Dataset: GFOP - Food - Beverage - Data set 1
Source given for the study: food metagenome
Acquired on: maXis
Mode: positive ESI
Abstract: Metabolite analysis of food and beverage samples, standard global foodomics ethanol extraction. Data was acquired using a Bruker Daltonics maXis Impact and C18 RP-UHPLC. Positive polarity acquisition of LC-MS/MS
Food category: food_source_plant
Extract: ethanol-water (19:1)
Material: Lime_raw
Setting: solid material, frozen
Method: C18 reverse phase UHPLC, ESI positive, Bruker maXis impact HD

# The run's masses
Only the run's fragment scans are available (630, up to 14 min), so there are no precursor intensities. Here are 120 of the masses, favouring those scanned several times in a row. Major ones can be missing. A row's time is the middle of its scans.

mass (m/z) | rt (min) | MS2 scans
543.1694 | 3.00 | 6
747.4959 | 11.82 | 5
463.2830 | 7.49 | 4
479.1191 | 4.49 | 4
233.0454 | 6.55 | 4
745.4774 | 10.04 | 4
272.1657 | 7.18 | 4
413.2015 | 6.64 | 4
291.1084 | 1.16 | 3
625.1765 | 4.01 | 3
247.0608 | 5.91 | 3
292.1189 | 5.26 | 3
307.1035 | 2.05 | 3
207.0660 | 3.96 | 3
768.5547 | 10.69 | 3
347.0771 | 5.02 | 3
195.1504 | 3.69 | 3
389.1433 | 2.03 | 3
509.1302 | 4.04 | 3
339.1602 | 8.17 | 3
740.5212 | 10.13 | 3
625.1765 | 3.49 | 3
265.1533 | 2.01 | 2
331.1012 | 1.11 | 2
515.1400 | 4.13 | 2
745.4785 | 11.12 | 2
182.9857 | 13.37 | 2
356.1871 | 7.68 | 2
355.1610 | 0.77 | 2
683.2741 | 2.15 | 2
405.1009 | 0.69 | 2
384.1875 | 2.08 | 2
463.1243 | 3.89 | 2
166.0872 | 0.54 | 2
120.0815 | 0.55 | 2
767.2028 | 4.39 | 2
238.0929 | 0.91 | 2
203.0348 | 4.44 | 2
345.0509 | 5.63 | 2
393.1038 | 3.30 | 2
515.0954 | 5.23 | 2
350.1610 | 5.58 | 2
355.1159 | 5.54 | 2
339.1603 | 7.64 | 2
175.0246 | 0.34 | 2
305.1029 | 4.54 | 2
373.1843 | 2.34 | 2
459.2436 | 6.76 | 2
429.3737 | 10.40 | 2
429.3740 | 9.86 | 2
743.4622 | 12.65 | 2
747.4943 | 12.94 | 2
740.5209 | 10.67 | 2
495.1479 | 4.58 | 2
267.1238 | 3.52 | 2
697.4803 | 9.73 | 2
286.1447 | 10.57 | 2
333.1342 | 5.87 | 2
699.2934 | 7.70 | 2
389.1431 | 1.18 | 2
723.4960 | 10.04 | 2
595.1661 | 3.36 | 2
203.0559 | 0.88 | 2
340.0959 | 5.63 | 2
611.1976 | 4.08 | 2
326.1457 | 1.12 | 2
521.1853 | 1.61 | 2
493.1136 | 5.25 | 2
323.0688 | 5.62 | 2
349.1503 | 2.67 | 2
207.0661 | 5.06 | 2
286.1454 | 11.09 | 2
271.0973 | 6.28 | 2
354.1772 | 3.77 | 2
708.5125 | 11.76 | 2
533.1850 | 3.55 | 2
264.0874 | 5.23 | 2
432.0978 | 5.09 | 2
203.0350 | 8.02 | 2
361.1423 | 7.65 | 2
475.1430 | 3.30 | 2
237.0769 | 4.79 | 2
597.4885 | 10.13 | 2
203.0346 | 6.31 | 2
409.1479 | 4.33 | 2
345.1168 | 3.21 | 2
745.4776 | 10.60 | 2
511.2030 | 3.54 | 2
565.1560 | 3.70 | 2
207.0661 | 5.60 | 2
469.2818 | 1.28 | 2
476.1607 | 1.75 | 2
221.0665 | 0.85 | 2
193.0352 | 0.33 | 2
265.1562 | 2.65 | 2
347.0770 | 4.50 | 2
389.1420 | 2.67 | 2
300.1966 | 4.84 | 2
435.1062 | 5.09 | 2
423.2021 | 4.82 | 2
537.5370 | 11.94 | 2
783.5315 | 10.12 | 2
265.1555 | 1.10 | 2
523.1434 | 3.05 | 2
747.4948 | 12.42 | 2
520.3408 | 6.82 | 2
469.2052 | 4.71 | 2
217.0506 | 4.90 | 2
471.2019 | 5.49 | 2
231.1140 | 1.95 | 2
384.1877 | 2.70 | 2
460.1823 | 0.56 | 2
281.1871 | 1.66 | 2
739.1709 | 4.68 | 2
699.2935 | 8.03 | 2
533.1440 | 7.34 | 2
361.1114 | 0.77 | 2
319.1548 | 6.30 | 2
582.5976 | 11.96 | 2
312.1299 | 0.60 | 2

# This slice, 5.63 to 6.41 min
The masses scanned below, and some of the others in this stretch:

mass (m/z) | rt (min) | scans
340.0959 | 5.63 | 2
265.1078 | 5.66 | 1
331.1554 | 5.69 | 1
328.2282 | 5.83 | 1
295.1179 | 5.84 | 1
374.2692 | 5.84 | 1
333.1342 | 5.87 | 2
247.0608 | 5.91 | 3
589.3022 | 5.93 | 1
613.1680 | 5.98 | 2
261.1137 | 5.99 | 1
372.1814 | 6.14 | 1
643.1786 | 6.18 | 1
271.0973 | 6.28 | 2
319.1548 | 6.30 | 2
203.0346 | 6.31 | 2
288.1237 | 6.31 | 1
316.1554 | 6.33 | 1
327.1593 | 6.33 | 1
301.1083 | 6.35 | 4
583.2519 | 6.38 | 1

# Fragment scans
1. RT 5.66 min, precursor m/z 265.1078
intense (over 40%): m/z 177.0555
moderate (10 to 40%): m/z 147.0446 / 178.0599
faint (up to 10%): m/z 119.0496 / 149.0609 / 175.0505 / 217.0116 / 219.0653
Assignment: The ion is C14H17O5+. Likely class: Cinnamic acids and derivatives.
Assigned peaks: 119.0496 = C8H7O+; 147.0446 = C9H7O2+; 149.0609 = C9H9O2+; 177.0555 = C10H9O3+; 219.0653 = C12H11O4+

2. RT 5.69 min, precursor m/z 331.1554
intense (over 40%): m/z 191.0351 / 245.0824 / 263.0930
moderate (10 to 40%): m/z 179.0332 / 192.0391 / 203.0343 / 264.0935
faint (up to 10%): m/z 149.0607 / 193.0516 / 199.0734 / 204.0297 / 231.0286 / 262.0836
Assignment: The ion is C19H23O5+.
Assigned peaks: 149.0607 = C9H9O2+; 191.0351 = C10H7O4+; 193.0516 = C10H9O4+; 203.0343 = C11H7O4+; 231.0286 = C12H7O5+; 245.0824 = C14H13O4+; 263.0930 = C14H15O5+

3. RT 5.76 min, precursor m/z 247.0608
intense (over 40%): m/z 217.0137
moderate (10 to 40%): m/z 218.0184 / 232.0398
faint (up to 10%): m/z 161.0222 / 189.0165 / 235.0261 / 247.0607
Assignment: Neutral formula C13H10O5 ([M+H]+); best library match Isopimpinellin, SMILES COc1c2ccoc2c(OC)c2oc(=O)ccc12. Compound class: Phenylpropanoids and polyketides / Coumarins and derivatives.

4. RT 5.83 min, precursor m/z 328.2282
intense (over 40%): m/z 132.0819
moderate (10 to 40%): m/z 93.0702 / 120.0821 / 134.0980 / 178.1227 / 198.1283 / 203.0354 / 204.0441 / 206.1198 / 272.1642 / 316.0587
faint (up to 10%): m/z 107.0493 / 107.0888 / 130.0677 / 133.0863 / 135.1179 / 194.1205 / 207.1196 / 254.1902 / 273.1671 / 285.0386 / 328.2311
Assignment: Tentative composition C21H30NO2+.
Assigned peaks: 93.0702 = C7H9+; 107.0493 = C7H7O+; 120.0821 = C8H10N+; 132.0819 = C9H10N+; 134.0980 = C9H12N+; 135.1179 = C10H15+; 178.1227 = C11H16NO+; 198.1283 = C14H16N+; 206.1198 = C12H16NO2+; 254.1902 = C18H24N+; 272.1642 = C17H22NO2+; 328.2311 = C21H30NO2+ precursor

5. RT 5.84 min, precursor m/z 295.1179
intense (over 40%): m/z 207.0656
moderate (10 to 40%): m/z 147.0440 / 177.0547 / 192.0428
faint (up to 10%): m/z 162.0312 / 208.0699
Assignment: Tentative composition C15H19O6+.
Candidates for C15H18O6 [M+H]+, with the chance of each: COc1c(C)c2c(c(O)c1CCC(C)C(=O)O)C(=O)OC2 (0.10); something else (0.90)
Assigned peaks: 147.0440 = C9H7O2+; 177.0547 = C10H9O3+; 192.0428 = C10H8O4+•; 207.0656 = C11H11O4+

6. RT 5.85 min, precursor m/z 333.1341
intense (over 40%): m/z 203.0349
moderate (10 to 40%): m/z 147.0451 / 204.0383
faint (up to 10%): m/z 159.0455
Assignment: C18H21O6+; most likely C18H20O6 as [M+H]+. No structure assigned.
Assigned peaks: 147.0451 = C9H7O2+; 159.0455 = C10H7O2+; 203.0349 = C11H7O4+

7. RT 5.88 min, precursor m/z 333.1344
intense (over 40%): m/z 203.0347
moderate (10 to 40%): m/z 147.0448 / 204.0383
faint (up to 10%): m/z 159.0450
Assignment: C18H21O6+; most likely C18H20O6 as [M+H]+. No structure assigned. Likely class: Coumarins and derivatives.
Assigned peaks: 147.0448 = C9H7O2+; 159.0450 = C10H7O2+; 203.0347 = C11H7O4+

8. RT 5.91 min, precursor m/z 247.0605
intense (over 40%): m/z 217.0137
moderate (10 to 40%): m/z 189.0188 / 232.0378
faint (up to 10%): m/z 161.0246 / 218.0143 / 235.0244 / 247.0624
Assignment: [M+H]+, C13H10O5, COc1c2ccoc2c(OC)c2oc(=O)ccc12, Isopimpinellin [level 2].
Assigned peaks: 161.0246 = C9H5O3+; 232.0378 = C12H8O5+•; 247.0624 = C13H11O5+ precursor

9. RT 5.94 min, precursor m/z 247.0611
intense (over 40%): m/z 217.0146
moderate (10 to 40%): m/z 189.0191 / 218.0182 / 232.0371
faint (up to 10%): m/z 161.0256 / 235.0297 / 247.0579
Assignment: C13H10O5, seen as [M+H]+. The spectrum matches Isopimpinellin, COc1c2ccoc2c(OC)c2oc(=O)ccc12 (MSI level 2).
Assigned peaks: 232.0371 = C12H8O5+•

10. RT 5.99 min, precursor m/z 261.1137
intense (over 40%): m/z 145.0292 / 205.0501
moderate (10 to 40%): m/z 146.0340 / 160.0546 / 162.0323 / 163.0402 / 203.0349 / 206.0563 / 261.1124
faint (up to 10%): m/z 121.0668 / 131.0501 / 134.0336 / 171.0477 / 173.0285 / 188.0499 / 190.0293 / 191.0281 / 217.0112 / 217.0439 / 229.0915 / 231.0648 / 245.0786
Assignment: Tentative composition C15H17O4+. Likely class: Coumarins and derivatives. This scan alone may not settle the call.
Candidates, with the chance of each: Meranzin, COc1ccc2ccc(=O)oc2c1CC(O)C(C)(C)O as [M+H-H2O]+ (0.10); Isomeranzin, COc1ccc2ccc(=O)oc2c1CC(=O)C(C)C as [M+H]+ (0.08); Meranzin, COc1ccc2ccc(=O)oc2c1CC1OC1(C)C as [M+H]+ (0.07); something else (0.75)
Assigned peaks: 131.0501 = C9H7O+; 145.0292 = C9H5O2+; 162.0323 = C9H6O3+•; 163.0402 = C9H7O3+; 203.0349 = C11H7O4+; 205.0501 = C11H9O4+; 261.1124 = C15H17O4+ precursor

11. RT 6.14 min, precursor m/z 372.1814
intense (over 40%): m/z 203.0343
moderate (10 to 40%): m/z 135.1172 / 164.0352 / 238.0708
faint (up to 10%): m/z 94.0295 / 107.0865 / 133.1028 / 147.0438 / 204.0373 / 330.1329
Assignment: Tentatively Notopterol, CC(C)=CC(O)CC(C)=CCOc1c2ccoc2cc2oc(=O)ccc12 (C21H22O5, [M+NH4]+).
Candidates for C21H22O5 [M+NH4]+, with the chance of each: Notopterol, CC(C)=CC(O)CC(C)=CCOc1c2ccoc2cc2oc(=O)ccc12 (0.58); Lansiumarin C, C=C(C)C(O)CCC(C)=CCOc1c2occc2cc2ccc(=O)oc12 (0.10); CC(=CCOc1c2ccoc2cc2oc(=O)ccc12)CC=CC(C)(C)O (0.06); CC(=CCOc1c2occc2cc2ccc(=O)oc12)CC=CC(C)(C)O (0.06); CC(=CCOc1c2occc2cc2ccc(=O)oc12)CCC1OC1(C)C (0.03); something else (0.17)
Assigned peaks: 107.0865 = C8H11+; 133.1028 = C10H13+; 135.1172 = C10H15+; 147.0438 = C9H7O2+; 164.0352 = C8H6NO3+; 203.0343 = C11H7O4+; 238.0708 = C11H12NO5+

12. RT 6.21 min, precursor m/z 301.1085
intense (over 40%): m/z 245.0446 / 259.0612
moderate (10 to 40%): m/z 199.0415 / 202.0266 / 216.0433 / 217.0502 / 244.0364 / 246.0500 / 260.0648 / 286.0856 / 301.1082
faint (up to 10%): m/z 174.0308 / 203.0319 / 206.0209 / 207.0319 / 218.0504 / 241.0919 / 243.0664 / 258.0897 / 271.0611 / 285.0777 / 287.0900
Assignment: C17H17O5+; most likely C17H16O5 as [M+H]+. No structure assigned.
Candidates for C17H16O5 [M+H]+, with the chance of each: C=CC(C)(C)c1cc2c(OC)c3ccoc3c(O)c2oc1=O (in silico) (0.07); C=CC(C)(C)c1cc2c(O)c3ccoc3c(OC)c2oc1=O (in silico) (0.03); something else (0.90)
Assigned peaks: 202.0266 = C11H6O4+•; 216.0433 = C12H8O4+•; 217.0502 = C12H9O4+; 243.0664 = C14H11O4+; 244.0364 = C13H8O5+•; 245.0446 = C13H9O5+; 259.0612 = C14H11O5+; 271.0611 = C15H11O5+; 285.0777 = C16H13O5+; 286.0856 = C16H14O5+•; 301.1082 = C17H17O5+ precursor

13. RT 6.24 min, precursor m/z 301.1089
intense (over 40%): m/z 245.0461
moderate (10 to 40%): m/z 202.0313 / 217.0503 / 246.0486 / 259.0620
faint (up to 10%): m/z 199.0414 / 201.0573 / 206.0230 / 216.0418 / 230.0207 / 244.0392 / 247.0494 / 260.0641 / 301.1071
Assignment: C17H17O5+; most likely C17H16O5 as [M+H]+. No structure assigned. Likely class: Coumarins and derivatives.
Candidates for C17H16O5 [M+H]+, with the chance of each: C=CC(C)(C)c1cc2c(OC)c3ccoc3c(O)c2oc1=O (in silico) (0.07); C=CC(C)(C)c1cc2c(O)c3ccoc3c(OC)c2oc1=O (in silico) (0.03); something else (0.90)
Assigned peaks: 217.0503 = C12H9O4+; 245.0461 = C13H9O5+; 259.0620 = C14H11O5+; 301.1071 = C17H17O5+ precursor

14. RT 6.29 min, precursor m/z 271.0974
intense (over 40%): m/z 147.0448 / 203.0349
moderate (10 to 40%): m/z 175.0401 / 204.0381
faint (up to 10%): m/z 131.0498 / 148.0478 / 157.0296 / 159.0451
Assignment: The ion is C16H15O4+. Likely class: Coumarins and derivatives.
Assigned peaks: 131.0498 = C9H7O+; 147.0448 = C9H7O2+; 159.0451 = C10H7O2+; 175.0401 = C10H7O3+; 203.0349 = C11H7O4+

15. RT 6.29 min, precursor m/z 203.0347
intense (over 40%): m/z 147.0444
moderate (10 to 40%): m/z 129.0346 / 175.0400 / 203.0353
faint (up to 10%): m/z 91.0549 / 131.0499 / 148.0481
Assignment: The ion is C11H7O4+.
Assigned peaks: 129.0346 = C9H5O+; 131.0499 = C9H7O+; 147.0444 = C9H7O2+; 175.0400 = C10H7O3+; 203.0353 = C11H7O4+ precursor

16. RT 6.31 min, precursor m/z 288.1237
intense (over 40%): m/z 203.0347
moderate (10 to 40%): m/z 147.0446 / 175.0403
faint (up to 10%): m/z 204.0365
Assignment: Tentatively Imperatorin, CC(C)=CCOc1c2occc2cc2ccc(=O)oc12 (C16H14O4, [M+NH4]+).
Candidates for C16H14O4 [M+NH4]+, with the chance of each: Imperatorin, CC(C)=CCOc1c2occc2cc2ccc(=O)oc12 (0.63); 9-(2-methylbut-3-en-2-yloxy)furo[3,2-g]chromen-7-one, C=CC(C)(C)Oc1c2occc2cc2ccc(=O)oc12 (0.11); isoimperatorin, CC(C)=CCOc1c2ccoc2cc2oc(=O)ccc12 (0.07); Lanatin, CC(C)=CCOc1cc2occc2c2oc(=O)ccc12 (0.06); something else (0.13)
Assigned peaks: 147.0446 = C9H7O2+; 175.0403 = C10H7O3+; 203.0347 = C11H7O4+

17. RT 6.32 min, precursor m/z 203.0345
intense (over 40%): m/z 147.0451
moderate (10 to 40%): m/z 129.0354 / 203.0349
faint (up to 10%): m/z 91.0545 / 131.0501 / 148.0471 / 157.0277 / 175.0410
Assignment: The ion is C11H7O4+. Likely class: Coumarins and derivatives.
Assigned peaks: 131.0501 = C9H7O+; 147.0451 = C9H7O2+; 175.0410 = C10H7O3+; 203.0349 = C11H7O4+ precursor

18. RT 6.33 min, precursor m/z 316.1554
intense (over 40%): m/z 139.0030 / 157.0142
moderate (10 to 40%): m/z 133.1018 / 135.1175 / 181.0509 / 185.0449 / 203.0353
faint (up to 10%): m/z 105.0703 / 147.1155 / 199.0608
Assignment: Tentative composition C18H22NO4+.
Assigned peaks: 105.0703 = C8H9+; 133.1018 = C10H13+; 135.1175 = C10H15+; 181.0509 = C9H9O4+; 203.0353 = C11H7O4+

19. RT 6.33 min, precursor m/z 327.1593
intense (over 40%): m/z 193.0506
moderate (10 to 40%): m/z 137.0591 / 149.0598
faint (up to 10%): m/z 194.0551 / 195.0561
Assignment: Tentative composition C20H23O4+.
Candidates, with the chance of each: C=C(C)C=CCC(C)=CCOc1cc2oc(=O)ccc2cc1OC as [M+H]+ (in silico) (0.10); COc1cc2ccc(=O)oc2cc1OCC=C(C)CCC=C(C)CO as [M+H-H2O]+ (0.06); C=C(C)C(O)CCC(C)=CCOc1cc(OC)c2ccc(=O)oc2c1 as [M+H-H2O]+ (0.05); COc1cc(OCC=C(C)CC(O)C=C(C)C)cc2oc(=O)ccc12 as [M+H-H2O]+ (0.05); something else (0.74)
Assigned peaks: 149.0598 = C9H9O2+; 193.0506 = C10H9O4+

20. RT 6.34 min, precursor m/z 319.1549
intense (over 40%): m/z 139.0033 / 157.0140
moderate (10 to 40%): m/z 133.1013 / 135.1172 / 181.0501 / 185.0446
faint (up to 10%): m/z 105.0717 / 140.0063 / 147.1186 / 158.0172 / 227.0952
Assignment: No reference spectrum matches. Formula: undetermined. Small ions: 135.1172 C10H15+, 133.1013 C10H13+.

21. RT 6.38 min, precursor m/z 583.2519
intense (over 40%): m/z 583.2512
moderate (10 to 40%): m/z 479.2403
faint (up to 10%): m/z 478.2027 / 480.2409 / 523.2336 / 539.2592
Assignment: Tentative composition C30H40NaO10+.
Assigned peaks: 478.2027 = C28H30O7+•; 479.2403 = C27H36NaO6+; 480.2409 = C25H36O9+•; 523.2336 = C28H36NaO8+; 583.2512 = C30H40NaO10+ precursor

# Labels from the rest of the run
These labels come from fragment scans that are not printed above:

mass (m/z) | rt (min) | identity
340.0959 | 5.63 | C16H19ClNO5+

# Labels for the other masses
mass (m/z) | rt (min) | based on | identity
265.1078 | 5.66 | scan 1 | C14H17O5+
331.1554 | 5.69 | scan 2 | C19H23O5+
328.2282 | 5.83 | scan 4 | tentatively C21H30NO2+
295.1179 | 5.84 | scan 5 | tentatively C15H19O6+
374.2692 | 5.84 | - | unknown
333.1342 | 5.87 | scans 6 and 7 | probably C18H20O6 [M+H]+
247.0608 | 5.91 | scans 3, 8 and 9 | putatively Isopimpinellin, C13H10O5 [M+H]+
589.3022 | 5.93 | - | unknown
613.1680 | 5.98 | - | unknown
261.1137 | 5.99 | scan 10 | tentatively C15H17O4+
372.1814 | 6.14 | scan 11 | tentatively Notopterol, C21H22O5 [M+NH4]+
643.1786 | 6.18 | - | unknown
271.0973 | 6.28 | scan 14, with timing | probably [M+H]+ of the molecule that gives 288.1237 (tentatively Imperatorin)
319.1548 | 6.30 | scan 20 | unknown
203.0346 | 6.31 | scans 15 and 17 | C11H7O4+
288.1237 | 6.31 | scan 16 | tentatively Imperatorin, C16H14O4 [M+NH4]+
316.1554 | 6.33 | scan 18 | tentatively C18H22NO4+
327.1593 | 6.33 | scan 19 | tentatively C20H23O4+
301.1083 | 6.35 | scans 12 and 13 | probably C17H16O5 [M+H]+
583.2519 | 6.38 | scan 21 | tentatively C30H40NaO10+

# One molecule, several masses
- At 6.31 min, 2 masses probably come from one molecule, tentatively Imperatorin (C16H14O4): 288.1237 [M+NH4]+ and 271.0973 [M+H]+.